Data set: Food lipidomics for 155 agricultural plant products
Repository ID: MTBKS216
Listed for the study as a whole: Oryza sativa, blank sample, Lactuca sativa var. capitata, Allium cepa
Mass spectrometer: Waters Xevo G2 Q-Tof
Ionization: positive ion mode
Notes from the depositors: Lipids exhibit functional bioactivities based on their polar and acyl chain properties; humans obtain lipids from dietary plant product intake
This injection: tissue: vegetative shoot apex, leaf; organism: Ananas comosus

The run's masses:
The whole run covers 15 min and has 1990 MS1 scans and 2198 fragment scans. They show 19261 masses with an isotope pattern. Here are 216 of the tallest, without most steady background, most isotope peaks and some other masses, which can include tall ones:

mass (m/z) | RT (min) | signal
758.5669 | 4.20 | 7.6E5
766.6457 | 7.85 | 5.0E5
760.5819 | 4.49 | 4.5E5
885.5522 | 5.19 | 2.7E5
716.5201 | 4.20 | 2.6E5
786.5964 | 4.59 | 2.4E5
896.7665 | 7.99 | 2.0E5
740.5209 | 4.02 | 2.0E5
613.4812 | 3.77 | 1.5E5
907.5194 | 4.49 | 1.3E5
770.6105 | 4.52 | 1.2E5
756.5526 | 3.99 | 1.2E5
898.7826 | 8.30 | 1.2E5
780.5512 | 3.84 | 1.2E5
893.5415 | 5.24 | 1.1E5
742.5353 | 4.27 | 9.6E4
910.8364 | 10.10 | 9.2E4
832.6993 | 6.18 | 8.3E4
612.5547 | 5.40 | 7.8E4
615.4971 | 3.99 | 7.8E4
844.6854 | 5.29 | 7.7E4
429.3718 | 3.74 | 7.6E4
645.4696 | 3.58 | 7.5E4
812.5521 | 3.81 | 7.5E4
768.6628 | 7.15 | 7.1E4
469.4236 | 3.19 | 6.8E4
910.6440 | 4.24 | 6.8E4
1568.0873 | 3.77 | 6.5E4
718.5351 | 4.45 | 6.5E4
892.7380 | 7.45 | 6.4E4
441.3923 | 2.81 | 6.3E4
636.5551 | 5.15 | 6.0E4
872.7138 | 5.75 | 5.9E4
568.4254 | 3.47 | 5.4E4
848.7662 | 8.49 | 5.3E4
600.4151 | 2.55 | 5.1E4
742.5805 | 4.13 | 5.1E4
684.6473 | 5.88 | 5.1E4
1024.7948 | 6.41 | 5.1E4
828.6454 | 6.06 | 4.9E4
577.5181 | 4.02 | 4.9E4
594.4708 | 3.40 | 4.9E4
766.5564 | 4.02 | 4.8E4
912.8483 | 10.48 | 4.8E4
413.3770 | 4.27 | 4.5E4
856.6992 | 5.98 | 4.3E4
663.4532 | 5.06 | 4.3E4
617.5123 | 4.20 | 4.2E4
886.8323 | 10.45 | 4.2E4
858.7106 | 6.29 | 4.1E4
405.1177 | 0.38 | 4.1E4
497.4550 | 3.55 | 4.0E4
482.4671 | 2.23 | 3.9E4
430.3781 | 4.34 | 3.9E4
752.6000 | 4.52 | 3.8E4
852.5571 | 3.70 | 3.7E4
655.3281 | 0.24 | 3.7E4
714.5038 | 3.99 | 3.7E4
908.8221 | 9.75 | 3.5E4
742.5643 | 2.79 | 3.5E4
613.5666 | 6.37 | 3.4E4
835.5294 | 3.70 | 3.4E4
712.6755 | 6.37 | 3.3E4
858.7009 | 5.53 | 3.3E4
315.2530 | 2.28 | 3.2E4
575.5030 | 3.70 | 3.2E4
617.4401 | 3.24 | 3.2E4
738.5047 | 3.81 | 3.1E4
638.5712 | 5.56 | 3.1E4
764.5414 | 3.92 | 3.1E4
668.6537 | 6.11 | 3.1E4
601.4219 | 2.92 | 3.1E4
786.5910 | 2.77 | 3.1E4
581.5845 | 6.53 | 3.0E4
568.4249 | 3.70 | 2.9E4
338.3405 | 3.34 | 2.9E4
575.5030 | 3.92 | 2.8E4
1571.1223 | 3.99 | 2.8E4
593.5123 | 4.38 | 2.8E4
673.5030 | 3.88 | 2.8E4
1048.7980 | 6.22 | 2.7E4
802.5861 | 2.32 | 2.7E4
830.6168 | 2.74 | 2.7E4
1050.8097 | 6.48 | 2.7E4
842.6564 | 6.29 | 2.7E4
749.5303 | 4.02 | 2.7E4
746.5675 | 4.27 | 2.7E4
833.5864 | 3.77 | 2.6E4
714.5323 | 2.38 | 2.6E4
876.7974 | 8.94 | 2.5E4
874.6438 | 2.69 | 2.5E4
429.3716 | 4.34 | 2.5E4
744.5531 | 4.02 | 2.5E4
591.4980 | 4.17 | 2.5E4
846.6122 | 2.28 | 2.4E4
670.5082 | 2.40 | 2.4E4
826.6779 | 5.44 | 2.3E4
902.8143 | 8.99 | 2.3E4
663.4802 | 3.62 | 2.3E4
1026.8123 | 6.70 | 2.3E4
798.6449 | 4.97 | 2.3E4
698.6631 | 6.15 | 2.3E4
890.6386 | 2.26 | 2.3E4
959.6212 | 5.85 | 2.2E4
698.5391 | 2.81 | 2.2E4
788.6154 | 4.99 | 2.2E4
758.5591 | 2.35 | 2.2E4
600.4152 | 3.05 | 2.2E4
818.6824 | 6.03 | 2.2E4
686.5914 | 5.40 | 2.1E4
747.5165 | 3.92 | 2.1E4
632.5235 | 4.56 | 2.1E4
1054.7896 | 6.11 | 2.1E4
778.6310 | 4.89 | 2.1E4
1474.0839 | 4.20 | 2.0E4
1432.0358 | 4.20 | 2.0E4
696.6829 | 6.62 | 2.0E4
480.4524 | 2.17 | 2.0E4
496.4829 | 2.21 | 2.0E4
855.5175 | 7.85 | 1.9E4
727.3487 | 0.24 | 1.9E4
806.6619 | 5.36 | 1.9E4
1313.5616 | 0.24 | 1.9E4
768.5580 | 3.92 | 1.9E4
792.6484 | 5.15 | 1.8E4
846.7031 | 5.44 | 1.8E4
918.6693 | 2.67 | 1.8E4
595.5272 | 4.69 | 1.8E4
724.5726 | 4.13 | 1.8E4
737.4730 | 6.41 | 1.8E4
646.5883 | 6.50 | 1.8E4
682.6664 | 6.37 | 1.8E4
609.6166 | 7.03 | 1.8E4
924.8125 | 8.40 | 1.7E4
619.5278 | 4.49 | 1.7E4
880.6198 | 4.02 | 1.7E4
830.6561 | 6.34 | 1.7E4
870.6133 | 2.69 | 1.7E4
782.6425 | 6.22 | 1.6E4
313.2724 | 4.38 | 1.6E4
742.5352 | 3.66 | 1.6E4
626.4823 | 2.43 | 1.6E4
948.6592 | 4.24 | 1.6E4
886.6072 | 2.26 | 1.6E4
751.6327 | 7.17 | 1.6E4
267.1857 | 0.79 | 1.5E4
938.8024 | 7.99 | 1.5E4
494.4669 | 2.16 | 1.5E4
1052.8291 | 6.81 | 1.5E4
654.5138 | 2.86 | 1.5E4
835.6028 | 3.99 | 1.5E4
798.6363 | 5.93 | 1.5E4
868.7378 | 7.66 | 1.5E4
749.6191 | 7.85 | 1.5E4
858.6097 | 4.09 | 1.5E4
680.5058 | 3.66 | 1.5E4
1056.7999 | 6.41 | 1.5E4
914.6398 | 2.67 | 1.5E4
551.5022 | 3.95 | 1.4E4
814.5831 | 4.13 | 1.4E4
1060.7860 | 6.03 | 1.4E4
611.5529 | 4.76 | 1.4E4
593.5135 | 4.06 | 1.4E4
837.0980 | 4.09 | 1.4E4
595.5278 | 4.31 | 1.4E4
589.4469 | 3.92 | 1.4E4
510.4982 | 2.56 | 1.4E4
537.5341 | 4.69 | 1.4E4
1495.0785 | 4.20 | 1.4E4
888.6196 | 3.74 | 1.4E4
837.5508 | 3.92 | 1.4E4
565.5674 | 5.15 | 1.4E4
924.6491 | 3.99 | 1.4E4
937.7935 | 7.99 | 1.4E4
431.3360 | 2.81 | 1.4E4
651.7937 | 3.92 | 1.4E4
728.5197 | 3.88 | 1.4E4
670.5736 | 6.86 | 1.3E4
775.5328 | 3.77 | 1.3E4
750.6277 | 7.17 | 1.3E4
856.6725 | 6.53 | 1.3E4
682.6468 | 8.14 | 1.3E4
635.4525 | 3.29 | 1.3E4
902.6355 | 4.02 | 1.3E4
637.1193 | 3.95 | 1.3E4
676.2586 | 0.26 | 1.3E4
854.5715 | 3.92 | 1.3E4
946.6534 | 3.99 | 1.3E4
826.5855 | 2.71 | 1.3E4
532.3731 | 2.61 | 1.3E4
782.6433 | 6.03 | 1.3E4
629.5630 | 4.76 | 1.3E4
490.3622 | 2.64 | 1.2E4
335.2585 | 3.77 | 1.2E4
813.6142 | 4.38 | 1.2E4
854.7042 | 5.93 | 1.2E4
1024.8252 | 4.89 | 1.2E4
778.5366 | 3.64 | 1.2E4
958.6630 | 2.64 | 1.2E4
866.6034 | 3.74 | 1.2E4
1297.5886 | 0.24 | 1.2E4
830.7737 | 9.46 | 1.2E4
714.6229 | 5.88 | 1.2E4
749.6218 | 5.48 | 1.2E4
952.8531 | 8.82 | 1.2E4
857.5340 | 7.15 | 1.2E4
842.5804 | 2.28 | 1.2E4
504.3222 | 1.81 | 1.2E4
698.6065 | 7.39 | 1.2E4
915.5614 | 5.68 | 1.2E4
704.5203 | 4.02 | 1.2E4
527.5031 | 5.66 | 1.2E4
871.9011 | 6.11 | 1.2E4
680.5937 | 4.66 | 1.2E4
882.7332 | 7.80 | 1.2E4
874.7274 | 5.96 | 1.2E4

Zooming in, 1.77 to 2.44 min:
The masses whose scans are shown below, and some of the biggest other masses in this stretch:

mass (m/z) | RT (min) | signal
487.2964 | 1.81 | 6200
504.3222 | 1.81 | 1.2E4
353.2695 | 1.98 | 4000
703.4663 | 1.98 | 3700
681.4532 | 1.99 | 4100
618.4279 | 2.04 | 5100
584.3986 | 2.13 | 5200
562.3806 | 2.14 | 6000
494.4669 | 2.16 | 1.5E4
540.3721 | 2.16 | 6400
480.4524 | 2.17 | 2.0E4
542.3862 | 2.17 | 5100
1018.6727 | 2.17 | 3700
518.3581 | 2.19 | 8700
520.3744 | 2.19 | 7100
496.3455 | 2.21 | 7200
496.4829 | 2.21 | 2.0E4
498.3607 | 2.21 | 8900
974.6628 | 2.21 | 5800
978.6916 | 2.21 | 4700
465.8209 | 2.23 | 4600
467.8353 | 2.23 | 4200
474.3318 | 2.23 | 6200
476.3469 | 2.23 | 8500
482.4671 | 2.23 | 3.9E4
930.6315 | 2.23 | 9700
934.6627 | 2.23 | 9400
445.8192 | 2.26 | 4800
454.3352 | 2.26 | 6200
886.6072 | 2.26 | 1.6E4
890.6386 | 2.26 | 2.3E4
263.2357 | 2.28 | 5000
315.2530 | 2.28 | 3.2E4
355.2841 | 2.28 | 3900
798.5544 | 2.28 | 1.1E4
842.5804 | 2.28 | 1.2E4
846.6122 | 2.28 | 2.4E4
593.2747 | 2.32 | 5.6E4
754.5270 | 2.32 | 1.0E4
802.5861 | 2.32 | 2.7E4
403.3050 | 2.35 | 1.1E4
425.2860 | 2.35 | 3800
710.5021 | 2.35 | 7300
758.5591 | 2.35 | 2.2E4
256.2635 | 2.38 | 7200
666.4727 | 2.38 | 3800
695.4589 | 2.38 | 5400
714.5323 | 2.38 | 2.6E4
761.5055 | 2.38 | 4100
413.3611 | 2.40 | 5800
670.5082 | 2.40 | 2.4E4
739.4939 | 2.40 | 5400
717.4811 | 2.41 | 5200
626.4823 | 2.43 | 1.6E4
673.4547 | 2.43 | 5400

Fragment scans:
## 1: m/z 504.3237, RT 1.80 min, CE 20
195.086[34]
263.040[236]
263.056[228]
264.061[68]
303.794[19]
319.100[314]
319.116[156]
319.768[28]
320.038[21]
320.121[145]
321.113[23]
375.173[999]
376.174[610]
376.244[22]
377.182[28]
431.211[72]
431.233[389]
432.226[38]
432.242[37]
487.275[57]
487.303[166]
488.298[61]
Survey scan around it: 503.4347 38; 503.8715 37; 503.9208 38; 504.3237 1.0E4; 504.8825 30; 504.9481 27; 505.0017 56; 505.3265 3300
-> Best ion formula, uncertain: C29H47NO4P+. A better scan would help confirm this.

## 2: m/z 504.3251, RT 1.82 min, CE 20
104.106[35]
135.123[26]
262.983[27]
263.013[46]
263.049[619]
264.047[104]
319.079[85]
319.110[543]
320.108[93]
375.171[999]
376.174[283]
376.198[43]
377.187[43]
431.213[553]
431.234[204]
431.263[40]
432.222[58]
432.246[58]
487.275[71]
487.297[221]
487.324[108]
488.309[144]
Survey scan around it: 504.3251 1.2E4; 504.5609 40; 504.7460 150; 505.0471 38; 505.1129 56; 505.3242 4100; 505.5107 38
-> [M+NH4]+ of C29H43O4P; best candidate, uncertain: CC(C)(C)c1cc2c(c(C(C)(C)C)c1)OP(=O)(O)Oc1c(cc(C(C)(C)C)cc1C(C)(C)C)C2. (p = 0.57).
Annotated peaks: m/z 487.324 C29H46NO3P+•; m/z 487.297 C29H44O4P+ loss of NH3; m/z 431.234 C25H36O4P+ loss of C4H11N; m/z 377.187 C21H30O4P+; m/z 375.171 C21H28O4P+; m/z 319.110 C17H20O4P+
Ranked candidates for C29H43O4P [M+NH4]+: CC(C)(C)c1cc2c(c(C(C)(C)C)c1)OP(=O)(O)Oc1c(cc(C(C)(C)C)cc1C(C)(C)C)C2, p=0.57; other, p=0.43

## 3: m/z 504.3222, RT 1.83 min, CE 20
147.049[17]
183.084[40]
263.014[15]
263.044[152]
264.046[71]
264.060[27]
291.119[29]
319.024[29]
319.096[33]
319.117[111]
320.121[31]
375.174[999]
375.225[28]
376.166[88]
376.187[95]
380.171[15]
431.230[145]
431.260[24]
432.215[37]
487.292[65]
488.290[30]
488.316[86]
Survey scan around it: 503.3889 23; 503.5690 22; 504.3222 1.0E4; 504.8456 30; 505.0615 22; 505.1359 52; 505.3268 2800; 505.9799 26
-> [M+NH4]+ of C29H43O4P; best candidate, uncertain: CC(C)(C)c1cc2c(c(C(C)(C)C)c1)OP(=O)(O)Oc1c(cc(C(C)(C)C)cc1C(C)(C)C)C2. A better scan would help confirm this. (p = 0.57).
Annotated peaks: m/z 376.166 C20H27NO4P+; m/z 375.174 C21H28O4P+
Ranked candidates for C29H43O4P [M+NH4]+: CC(C)(C)c1cc2c(c(C(C)(C)C)c1)OP(=O)(O)Oc1c(cc(C(C)(C)C)cc1C(C)(C)C)C2, p=0.57; other, p=0.43

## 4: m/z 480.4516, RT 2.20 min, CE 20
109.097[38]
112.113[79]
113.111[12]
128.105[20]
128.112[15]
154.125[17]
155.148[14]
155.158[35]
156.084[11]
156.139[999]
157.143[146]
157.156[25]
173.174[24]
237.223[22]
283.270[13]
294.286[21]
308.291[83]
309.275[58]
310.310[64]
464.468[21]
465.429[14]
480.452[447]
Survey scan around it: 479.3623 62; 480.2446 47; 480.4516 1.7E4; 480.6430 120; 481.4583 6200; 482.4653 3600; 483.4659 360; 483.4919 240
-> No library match. Formula candidates: C29H58N3O2+, score 0.11. Low-mass fragments fit 156.139 C9H18NO+.

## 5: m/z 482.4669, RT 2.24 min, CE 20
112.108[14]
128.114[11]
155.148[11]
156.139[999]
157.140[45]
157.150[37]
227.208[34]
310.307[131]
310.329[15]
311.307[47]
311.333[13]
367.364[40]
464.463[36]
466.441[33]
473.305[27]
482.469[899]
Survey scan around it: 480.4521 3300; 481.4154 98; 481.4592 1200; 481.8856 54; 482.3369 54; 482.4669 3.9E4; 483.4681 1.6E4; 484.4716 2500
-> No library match. Formula candidates: C29H60N3O2+, score 0.12. Low-mass fragments fit 156.139 C9H18NO+.

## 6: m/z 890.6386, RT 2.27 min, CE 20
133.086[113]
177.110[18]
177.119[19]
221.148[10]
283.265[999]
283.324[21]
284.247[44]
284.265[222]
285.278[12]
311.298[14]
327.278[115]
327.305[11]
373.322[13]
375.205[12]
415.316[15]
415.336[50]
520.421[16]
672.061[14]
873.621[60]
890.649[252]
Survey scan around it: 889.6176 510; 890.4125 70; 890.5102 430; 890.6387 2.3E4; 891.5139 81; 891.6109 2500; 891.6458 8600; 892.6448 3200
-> Likely CCCCCCCCCCCCCCCC(=O)OCCOCCOCCOCCOCCOCCOCCOCCOCCOCCOCCOCCOCCOCCO or a close isomer (C44H88O16, [M+NH4]+). (p = 0.70).
Annotated peaks: m/z 890.649 C44H92NO16+ (precursor); m/z 415.336 C31H43+; m/z 283.265 C18H35O2+; m/z 133.086 C6H13O3+

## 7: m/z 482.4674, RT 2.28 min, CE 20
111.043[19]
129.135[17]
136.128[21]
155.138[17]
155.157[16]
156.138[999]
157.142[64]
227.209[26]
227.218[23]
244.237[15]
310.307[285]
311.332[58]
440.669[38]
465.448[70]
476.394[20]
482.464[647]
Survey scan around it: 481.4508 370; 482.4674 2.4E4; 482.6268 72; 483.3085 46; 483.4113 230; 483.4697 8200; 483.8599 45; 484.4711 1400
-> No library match. Formula candidates: C29H60N3O2+, score 0.29.

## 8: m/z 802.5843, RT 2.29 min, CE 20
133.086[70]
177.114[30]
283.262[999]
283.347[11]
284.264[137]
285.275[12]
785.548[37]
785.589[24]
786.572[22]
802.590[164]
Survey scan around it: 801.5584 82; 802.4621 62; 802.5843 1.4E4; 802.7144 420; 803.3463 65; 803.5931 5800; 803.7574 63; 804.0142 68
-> Likely CCCCCCCCCCCCCCCC(=O)OCCOCCOCCOCCOCCOCCOCCOCCOCCOCCOCCOCCO or a close isomer (C40H80O14, [M+NH4]+). (p = 0.71).
Annotated peaks: m/z 802.590 C40H84NO14+ (precursor); m/z 283.262 C18H35O2+; m/z 133.086 C6H13O3+

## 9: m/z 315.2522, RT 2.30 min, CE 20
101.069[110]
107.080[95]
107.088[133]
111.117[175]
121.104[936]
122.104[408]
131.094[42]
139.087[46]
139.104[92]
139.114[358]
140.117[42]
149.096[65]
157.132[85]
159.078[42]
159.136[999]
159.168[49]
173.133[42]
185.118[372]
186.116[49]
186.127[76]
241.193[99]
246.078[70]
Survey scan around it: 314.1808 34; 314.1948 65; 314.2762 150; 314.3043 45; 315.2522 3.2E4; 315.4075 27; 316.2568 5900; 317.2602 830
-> Best ion formula, uncertain: C18H35O4+. Some main peaks are unassigned, so the spectrum may be mixed.

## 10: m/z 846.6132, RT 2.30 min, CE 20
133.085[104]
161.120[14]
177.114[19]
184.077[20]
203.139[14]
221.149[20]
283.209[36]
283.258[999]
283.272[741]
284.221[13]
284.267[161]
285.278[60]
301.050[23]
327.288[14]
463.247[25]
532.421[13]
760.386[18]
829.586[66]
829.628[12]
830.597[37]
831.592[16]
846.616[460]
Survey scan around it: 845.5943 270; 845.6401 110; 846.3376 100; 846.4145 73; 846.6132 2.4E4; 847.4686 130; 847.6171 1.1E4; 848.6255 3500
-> Best ion formula, uncertain: C42H88NO15+. A better scan would help confirm this. Some main peaks are unassigned, so the spectrum may be mixed.

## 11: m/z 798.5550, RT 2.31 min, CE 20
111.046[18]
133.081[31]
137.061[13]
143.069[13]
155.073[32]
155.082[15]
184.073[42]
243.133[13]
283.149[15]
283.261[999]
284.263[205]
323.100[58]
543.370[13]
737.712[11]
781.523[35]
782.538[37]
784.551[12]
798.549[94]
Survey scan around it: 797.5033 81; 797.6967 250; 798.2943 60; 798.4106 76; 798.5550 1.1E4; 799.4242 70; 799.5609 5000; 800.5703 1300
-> C40H80NO14+; most likely C40H76O14 as [M+NH4]+. No structure assigned. (p = 0.74).
Annotated peaks: m/z 798.549 C40H80NO14+ (precursor); m/z 283.261 C18H35O2+
Ranked candidates for C40H76O14 [M+NH4]+: CCCCCCCCCCCCCCCC(=O)OCCOCCOCCOCCOCCOCCOCCOCCOCCOC(=O)CCCCC(=O)O, p=0.17; other, p=0.83

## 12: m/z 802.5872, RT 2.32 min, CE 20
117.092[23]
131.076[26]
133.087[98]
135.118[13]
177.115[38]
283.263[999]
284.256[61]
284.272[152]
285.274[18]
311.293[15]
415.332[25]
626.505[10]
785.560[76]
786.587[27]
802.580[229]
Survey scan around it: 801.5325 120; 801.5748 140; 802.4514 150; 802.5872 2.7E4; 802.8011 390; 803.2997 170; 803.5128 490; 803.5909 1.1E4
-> Tentatively CCCCCCCCCCCCCCCC(=O)OCCOCCOCCOCCOCCOCCOCCOCCOCCOCCOCCOCCO or a related isomer (C40H80O14, [M+NH4]+). (p = 0.70).
Annotated peaks: m/z 802.580 C40H84NO14+ (precursor); m/z 785.560 C40H81O14+ loss of NH3; m/z 283.263 C18H35O2+; m/z 133.087 C6H13O3+

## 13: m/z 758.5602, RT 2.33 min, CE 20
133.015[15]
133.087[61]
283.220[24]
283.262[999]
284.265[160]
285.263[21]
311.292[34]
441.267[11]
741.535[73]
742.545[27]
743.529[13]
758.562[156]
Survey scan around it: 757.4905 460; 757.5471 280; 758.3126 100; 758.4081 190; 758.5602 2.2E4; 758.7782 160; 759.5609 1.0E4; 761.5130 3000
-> Likely CCCCCCCCCCCCCCCC(=O)OCCOCCOCCOCCOCCOCCOCCOCCOCCOCCOCCO or a close isomer (C38H76O13, [M+NH4]+). (p = 0.70). Class: Fatty Acyls.
Annotated peaks: m/z 758.562 C38H80NO13+ (precursor); m/z 741.535 C38H77O13+ loss of NH3; m/z 283.262 C18H35O2+

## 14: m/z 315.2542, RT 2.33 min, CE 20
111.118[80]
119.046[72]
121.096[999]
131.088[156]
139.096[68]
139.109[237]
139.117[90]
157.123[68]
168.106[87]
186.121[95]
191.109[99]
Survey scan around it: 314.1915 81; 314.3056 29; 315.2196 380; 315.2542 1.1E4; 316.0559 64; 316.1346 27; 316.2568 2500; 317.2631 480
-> The ion is C18H35O4+. A better scan would help confirm this. Some main peaks are unassigned, so the spectrum may be mixed.

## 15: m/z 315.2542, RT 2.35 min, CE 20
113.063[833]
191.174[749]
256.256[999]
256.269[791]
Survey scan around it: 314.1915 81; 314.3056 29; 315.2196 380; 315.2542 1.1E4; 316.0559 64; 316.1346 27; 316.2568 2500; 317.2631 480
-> The ion is C18H35O4+. A better scan would help confirm this. Some main peaks are unassigned, so the spectrum may be mixed.

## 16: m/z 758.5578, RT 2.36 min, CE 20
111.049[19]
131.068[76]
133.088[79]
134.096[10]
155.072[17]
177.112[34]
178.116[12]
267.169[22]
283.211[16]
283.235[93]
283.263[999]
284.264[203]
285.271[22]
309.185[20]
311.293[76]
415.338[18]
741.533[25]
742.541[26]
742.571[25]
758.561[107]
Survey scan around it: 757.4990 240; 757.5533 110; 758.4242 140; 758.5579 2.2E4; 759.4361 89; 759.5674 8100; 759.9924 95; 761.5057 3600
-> Tentatively CCCCCCCCCCCCCCCC(=O)OCCOCCOCCOCCOCCOCCOCCOCCOCCOCCOCCO or a related isomer (C38H76O13, [M+NH4]+). (p = 0.69).
Annotated peaks: m/z 758.561 C38H80NO13+ (precursor); m/z 311.293 C20H39O2+; m/z 283.263 C18H35O2+

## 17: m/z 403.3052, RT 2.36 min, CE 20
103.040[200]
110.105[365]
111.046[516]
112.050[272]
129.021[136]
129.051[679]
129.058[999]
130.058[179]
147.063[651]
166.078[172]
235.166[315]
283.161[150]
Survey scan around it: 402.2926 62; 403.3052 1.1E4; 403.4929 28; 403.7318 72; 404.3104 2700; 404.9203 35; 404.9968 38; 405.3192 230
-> The ion is C22H43O6+. A better scan would help confirm this. Some main peaks are unassigned, so the spectrum may be mixed.

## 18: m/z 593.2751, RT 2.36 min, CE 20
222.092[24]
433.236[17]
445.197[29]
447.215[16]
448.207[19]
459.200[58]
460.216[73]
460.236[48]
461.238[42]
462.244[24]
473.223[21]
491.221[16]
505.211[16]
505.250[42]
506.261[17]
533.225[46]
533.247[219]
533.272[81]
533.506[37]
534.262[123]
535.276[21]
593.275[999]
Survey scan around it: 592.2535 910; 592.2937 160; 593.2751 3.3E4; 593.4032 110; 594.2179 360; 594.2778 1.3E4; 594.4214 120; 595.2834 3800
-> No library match. Formula candidates: C35H37N4O5+, score 0.11.

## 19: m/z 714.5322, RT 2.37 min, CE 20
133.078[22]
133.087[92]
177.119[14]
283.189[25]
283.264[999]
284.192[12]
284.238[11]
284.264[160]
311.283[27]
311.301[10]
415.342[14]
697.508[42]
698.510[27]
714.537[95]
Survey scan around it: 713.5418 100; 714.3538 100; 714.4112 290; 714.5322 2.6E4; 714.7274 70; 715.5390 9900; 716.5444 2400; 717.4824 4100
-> Likely CCCCCCCCCCCCCCCC(=O)OCCOCCOCCOCCOCCOCCOCCOCCOCCOCCO or a close isomer (C36H72O12, [M+NH4]+). (p = 0.72). Class: Fatty Acyls.
Annotated peaks: m/z 714.537 C36H76NO12+ (precursor); m/z 697.508 C36H73O12+ loss of NH3; m/z 283.264 C18H35O2+

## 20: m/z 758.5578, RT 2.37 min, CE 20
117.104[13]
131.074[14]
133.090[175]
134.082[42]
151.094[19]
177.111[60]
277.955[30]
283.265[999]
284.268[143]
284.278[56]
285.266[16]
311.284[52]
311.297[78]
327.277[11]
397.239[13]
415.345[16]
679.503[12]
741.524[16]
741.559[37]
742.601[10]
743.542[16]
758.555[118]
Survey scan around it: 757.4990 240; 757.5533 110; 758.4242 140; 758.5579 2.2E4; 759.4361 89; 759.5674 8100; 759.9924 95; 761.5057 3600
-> The ion is C38H80NO13+.

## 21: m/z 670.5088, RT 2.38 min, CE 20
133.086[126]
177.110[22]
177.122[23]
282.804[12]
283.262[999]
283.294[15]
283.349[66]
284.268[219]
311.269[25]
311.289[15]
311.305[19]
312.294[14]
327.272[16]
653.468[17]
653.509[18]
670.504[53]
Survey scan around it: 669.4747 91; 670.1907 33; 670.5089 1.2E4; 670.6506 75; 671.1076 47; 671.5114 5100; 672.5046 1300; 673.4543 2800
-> Best ion formula, uncertain: C34H72NO11+. The call may need more than this one scan. (p = 0.66).
Annotated peaks: m/z 670.504 C34H72NO11+ (precursor); m/z 283.262 C18H35O2+; m/z 133.086 C6H13O3+

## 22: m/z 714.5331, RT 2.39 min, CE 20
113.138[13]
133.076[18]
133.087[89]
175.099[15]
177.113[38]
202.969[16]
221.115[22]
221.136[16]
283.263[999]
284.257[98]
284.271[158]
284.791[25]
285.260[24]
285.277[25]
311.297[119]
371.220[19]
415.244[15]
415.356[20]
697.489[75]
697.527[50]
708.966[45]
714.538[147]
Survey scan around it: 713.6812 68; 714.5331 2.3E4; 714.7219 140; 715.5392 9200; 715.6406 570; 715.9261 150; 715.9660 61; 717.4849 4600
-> Likely CCCCCCCCCCCCCCCC(=O)OCCOCCOCCOCCOCCOCCOCCOCCOCCOCCO or a close isomer (C36H72O12, [M+NH4]+). (p = 0.70). Class: Fatty Acyls.
Annotated peaks: m/z 714.538 C36H76NO12+ (precursor); m/z 311.297 C20H39O2+; m/z 284.257 C17H34NO2+; m/z 283.263 C18H35O2+; m/z 133.087 C6H13O3+

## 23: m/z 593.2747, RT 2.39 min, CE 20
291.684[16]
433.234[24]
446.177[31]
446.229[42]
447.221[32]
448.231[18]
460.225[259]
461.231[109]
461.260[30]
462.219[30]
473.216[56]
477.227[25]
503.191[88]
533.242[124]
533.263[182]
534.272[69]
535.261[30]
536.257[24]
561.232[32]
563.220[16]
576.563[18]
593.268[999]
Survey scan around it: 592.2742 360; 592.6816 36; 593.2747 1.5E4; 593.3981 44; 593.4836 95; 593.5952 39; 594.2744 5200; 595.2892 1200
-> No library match. No confident formula. Losses from the precursor: C5H8O4 to 461.231, C6H10O4 to 447.221.

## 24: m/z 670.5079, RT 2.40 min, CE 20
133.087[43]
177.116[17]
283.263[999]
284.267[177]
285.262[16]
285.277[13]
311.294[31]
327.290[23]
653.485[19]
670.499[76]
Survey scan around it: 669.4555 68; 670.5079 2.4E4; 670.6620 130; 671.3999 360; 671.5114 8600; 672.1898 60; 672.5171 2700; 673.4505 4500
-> Likely CCCCCCCCCCCCCCCC(=O)OCCOCCOCCOCCOCCOCCOCCOCCOCCO or a close isomer (C34H68O11, [M+NH4]+). (p = 0.71). Class: Fatty Acyls.
Annotated peaks: m/z 283.263 C18H35O2+

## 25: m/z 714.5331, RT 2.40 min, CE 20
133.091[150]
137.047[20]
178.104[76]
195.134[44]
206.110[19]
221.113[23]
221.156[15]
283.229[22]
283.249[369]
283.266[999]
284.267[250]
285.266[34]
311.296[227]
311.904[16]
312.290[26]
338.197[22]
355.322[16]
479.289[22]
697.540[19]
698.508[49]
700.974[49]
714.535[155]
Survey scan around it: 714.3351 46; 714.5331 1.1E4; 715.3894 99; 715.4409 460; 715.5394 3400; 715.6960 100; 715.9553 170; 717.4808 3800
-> The ion is C36H76NO12+. A better scan would help confirm this. Some main peaks are unassigned, so the spectrum may be mixed.

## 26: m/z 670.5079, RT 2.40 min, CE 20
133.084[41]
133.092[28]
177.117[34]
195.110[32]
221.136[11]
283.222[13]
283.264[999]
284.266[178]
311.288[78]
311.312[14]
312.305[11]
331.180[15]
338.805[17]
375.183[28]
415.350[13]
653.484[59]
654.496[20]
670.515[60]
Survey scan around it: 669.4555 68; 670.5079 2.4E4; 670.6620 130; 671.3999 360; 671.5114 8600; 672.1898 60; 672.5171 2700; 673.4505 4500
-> Best ion formula, uncertain: C34H72NO11+. The call may need more than this one scan. (p = 0.65).
Annotated peaks: m/z 670.515 C34H72NO11+ (precursor); m/z 653.484 C34H69O11+ loss of NH3; m/z 283.264 C18H35O2+

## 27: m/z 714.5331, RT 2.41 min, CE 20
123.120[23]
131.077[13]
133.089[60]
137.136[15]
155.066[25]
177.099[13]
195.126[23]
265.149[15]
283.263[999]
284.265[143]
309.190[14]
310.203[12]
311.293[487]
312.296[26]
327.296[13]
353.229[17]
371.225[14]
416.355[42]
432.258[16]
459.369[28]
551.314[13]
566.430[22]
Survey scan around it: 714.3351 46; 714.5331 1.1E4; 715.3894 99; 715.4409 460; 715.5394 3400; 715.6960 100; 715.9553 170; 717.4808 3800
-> Best ion formula, uncertain: C36H76NO12+. (p = 0.57).
Annotated peaks: m/z 311.293 C20H39O2+; m/z 283.263 C18H35O2+
Ranked candidates for C36H72O12 [M+NH4]+: CCCCCCCCCCCCCCCC(=O)OCCOCCOCCOCCOCCOCCOCCOCCOCCOCCO, p=0.18; CCCCCCCCCCCCCCCCCC(=O)OCCOCCOCCOCCOCCOCCOCCOCCOCC(O)O (in silico), p=0.04; CCCCCCCCCCCCCCCCCC(=O)OCCOCCOCCOCCOCCOCCOCCOCCOCCOO (in silico), p=0.03; other, p=0.75

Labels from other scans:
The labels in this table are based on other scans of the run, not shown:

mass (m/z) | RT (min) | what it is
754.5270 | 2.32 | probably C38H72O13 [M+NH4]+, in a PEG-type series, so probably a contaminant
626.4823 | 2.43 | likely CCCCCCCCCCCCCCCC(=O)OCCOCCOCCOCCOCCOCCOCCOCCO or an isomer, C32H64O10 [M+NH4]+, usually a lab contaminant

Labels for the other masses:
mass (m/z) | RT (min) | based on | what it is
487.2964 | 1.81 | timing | probably [M+H]+ of the molecule that gives 504.3222 (C29H43O4P), usually a lab contaminant
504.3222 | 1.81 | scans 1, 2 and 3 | tentatively CC(C)(C)c1cc2c(c(C(C)(C)C)c1)OP(=O)(O)Oc1c(cc(C(C)(C)C)cc1C(C)(C)C)C2, C29H43O4P [M+NH4]+, usually a lab contaminant
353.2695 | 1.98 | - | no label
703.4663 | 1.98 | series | likely a PEG-type polymer or detergent, one of a series 44.026 Da apart in neutral mass
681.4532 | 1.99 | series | likely a PEG-type polymer or detergent, one of a series 44.026 Da apart in neutral mass
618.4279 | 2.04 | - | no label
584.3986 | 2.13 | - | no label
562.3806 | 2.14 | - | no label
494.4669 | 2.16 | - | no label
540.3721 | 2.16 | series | likely a PEG-type polymer or detergent, one of a series 44.026 Da apart in neutral mass
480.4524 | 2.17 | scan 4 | no label
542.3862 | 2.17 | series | likely a PEG-type polymer or detergent, one of a series 44.026 Da apart in neutral mass
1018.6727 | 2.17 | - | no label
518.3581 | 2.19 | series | likely a PEG-type polymer or detergent, one of a series 44.026 Da apart in neutral mass
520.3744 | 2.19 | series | likely a PEG-type polymer or detergent, one of a series 44.026 Da apart in neutral mass
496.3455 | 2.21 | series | likely a PEG-type polymer or detergent, one of a series 44.026 Da apart in neutral mass
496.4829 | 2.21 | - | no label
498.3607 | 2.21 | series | likely a PEG-type polymer or detergent, one of a series 44.026 Da apart in neutral mass
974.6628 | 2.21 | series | likely a PEG-type polymer or detergent, one of a series 44.026 Da apart in neutral mass
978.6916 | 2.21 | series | likely a PEG-type polymer or detergent, one of a series 44.026 Da apart in neutral mass
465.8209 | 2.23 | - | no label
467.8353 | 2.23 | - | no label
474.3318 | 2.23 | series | likely a PEG-type polymer or detergent, one of a series 44.026 Da apart in neutral mass
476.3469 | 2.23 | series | likely a PEG-type polymer or detergent, one of a series 44.026 Da apart in neutral mass
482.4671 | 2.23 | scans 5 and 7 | no label
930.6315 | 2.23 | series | likely a PEG-type polymer or detergent, one of a series 44.026 Da apart in neutral mass
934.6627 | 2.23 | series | likely a PEG-type polymer or detergent, one of a series 44.026 Da apart in neutral mass
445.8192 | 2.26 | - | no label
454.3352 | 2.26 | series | likely a PEG-type polymer or detergent, one of a series 44.026 Da apart in neutral mass
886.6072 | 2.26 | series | likely a PEG-type polymer or detergent, one of a series 44.026 Da apart in neutral mass
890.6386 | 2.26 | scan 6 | likely CCCCCCCCCCCCCCCC(=O)OCCOCCOCCOCCOCCOCCOCCOCCOCCOCCOCCOCCOCCOCCO or an isomer, C44H88O16 [M+NH4]+, usually a lab contaminant
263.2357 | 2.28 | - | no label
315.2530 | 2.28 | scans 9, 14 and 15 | tentatively C18H35O4+ (the spectrum may be mixed)
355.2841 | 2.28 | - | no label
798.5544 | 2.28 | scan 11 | probably C40H76O14 [M+NH4]+, in a PEG-type series, so probably a contaminant
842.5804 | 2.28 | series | likely a PEG-type polymer or detergent, one of a series 44.026 Da apart in neutral mass
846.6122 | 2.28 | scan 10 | tentatively C42H88NO15+ (the spectrum may be mixed), in a PEG-type series, so probably a contaminant
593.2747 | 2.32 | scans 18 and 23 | no label
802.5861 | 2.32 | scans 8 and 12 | likely CCCCCCCCCCCCCCCC(=O)OCCOCCOCCOCCOCCOCCOCCOCCOCCOCCOCCOCCO or an isomer, C40H80O14 [M+NH4]+, usually a lab contaminant
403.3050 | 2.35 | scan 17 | probably C22H43O6+ (the spectrum may be mixed)
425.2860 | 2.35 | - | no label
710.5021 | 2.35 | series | likely a PEG-type polymer or detergent, one of a series 44.026 Da apart in neutral mass
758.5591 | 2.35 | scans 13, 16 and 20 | likely CCCCCCCCCCCCCCCC(=O)OCCOCCOCCOCCOCCOCCOCCOCCOCCOCCOCCO or an isomer, C38H76O13 [M+NH4]+, usually a lab contaminant
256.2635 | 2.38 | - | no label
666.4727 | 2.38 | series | likely a PEG-type polymer or detergent, one of a series 44.026 Da apart in neutral mass
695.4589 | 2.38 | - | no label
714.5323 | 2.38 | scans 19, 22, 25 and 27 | likely CCCCCCCCCCCCCCCC(=O)OCCOCCOCCOCCOCCOCCOCCOCCOCCOCCO or an isomer, C36H72O12 [M+NH4]+, usually a lab contaminant
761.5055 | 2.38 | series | likely a PEG-type polymer or detergent, one of a series 44.026 Da apart in neutral mass
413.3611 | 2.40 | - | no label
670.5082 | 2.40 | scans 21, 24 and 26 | likely CCCCCCCCCCCCCCCC(=O)OCCOCCOCCOCCOCCOCCOCCOCCOCCO or an isomer, C34H68O11 [M+NH4]+, usually a lab contaminant
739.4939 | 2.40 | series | likely a PEG-type polymer or detergent, one of a series 44.026 Da apart in neutral mass
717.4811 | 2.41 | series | likely a PEG-type polymer or detergent, one of a series 44.026 Da apart in neutral mass
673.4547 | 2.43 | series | likely a PEG-type polymer or detergent, one of a series 44.026 Da apart in neutral mass

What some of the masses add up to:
- At 1.81 min, 2 masses probably come from one molecule, tentatively CC(C)(C)c1cc2c(c(C(C)(C)C)c1)OP(=O)(O)Oc1c(cc(C(C)(C)C)cc1C(C)(C)C)C2 (C29H43O4P), usually a lab contaminant: 504.3222 [M+NH4]+ and 487.2964 [M+H]+.